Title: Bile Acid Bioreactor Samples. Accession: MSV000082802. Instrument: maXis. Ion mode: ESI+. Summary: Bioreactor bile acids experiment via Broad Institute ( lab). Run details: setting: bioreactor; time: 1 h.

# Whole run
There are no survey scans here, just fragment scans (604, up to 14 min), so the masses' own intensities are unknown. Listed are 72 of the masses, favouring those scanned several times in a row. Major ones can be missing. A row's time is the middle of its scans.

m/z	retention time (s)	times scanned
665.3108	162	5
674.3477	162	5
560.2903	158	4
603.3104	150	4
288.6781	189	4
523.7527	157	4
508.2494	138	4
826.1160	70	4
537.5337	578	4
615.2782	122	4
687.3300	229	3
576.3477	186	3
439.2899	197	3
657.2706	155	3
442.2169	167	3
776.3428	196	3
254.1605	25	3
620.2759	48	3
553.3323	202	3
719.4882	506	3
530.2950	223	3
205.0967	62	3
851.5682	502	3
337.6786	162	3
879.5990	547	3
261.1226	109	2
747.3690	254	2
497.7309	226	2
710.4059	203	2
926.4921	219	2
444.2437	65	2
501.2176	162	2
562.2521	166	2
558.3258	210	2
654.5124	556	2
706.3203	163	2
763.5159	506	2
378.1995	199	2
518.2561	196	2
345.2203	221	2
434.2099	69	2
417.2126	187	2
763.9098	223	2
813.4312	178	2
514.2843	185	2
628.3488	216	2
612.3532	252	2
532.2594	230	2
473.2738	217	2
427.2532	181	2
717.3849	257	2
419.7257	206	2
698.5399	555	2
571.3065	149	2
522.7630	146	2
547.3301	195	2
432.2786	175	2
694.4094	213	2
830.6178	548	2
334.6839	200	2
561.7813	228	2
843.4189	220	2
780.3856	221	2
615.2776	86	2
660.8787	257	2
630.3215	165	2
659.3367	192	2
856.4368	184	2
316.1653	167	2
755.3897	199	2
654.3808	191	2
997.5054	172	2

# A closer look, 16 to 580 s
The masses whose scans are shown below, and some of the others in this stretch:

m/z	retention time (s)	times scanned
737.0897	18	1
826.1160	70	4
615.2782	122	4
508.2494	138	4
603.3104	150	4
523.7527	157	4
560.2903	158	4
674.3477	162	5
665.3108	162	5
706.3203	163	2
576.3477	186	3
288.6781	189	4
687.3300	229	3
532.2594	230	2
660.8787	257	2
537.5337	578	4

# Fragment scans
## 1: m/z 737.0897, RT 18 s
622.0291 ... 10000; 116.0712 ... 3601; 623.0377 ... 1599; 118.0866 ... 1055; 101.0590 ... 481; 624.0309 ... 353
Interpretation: By mass alone: 118.0866 C5H12NO2+, 116.0712 C5H10NO2+. No formula scored well. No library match.

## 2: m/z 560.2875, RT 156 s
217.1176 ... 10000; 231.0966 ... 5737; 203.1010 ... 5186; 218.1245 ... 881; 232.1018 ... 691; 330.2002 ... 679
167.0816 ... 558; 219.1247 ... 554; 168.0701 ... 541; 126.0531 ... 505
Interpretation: Likely formula C24H41N5O10 ([M+H]+, ion C24H42N5O10+). Likely class: Polypeptides.
Peak assignments: 167.0816: C8H11N2O2+; 217.1176: C9H17N2O4+; 218.1245: C7H16N5O3+; 231.0966: C9H15N2O5+
Structure candidates for C24H41N5O10 [M+H]+, most likely first: CCC(C)C(NC(=O)C(CCC(=O)O)NC(=O)C(N)C(C)O)C(=O)N1CCCC1C(=O)NC(C(=O)O)C(C)O (in silico) (10%); CC(C)CC(NC(=O)C(CCC(=O)O)NC(=O)C(N)C(C)O)C(=O)N1CCCC1C(=O)NC(C(=O)O)C(C)O (in silico) (5%); none of these (85%)

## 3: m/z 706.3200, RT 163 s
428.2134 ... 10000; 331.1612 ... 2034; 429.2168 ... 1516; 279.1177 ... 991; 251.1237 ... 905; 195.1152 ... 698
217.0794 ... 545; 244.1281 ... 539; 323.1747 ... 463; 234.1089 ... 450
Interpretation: Likely formula C32H47N7O9S ([M+H]+, ion C32H48N7O9S+). Likely class: Polypeptides. This scan alone may not settle the call.
Structure candidates for C32H47N7O9S [M+H]+, most likely first: CSCCC(N)C(=O)NC(Cc1ccccc1)C(=O)N1CCCC1C(=O)N1CCCC1C(=O)NC(CCC(N)=O)C(=O)NC(CO)C(=O)O (in silico) (19%); none of these (81%)

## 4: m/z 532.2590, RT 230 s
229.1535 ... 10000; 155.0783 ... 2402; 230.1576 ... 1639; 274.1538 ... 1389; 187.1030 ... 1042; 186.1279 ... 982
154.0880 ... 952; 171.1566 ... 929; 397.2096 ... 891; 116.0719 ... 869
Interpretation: By mass alone: 154.0880 C8H12NO2+, 116.0719 C5H10NO2+. No formula scored well. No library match.

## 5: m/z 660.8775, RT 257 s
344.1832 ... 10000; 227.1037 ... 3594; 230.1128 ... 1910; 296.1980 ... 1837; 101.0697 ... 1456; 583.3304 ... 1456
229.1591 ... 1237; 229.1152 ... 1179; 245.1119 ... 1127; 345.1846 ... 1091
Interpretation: By mass alone: 101.0697 C4H9N2O+. No formula scored well. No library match.

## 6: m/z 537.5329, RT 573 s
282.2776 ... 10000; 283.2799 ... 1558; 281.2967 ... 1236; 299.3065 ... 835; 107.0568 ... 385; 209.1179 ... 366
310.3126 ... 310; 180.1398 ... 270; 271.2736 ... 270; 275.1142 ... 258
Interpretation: Tentatively N-[2-(hexadecanoylamino)ethyl]hexadecanamide, CCCCCCCCCCCCCCCC(=O)NCCNC(=O)CCCCCCCCCCCCCCC or a related isomer (C34H68N2O2, [M+H]+). Likely class: Fatty Acyls.
Peak assignments: 281.2967: C18H37N2+; 282.2776: C18H36NO+; 299.3065: C18H39N2O+

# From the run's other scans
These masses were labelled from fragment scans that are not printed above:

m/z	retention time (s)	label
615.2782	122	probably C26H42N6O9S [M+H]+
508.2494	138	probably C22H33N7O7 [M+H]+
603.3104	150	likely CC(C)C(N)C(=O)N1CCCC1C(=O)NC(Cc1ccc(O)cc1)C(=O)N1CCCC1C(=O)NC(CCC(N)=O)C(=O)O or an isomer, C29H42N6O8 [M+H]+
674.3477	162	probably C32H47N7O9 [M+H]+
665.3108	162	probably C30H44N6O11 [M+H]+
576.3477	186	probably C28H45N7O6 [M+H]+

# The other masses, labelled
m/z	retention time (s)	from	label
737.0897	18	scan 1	unknown
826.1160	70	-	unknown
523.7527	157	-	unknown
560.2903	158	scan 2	probably C24H41N5O10 [M+H]+
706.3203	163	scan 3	probably C32H47N7O9S [M+H]+
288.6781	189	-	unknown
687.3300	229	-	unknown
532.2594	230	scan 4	unknown
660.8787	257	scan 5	unknown
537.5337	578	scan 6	tentatively N-[2-(hexadecanoylamino)ethyl]hexadecanamide or an isomer, C34H68N2O2 [M+H]+, usually a lab contaminant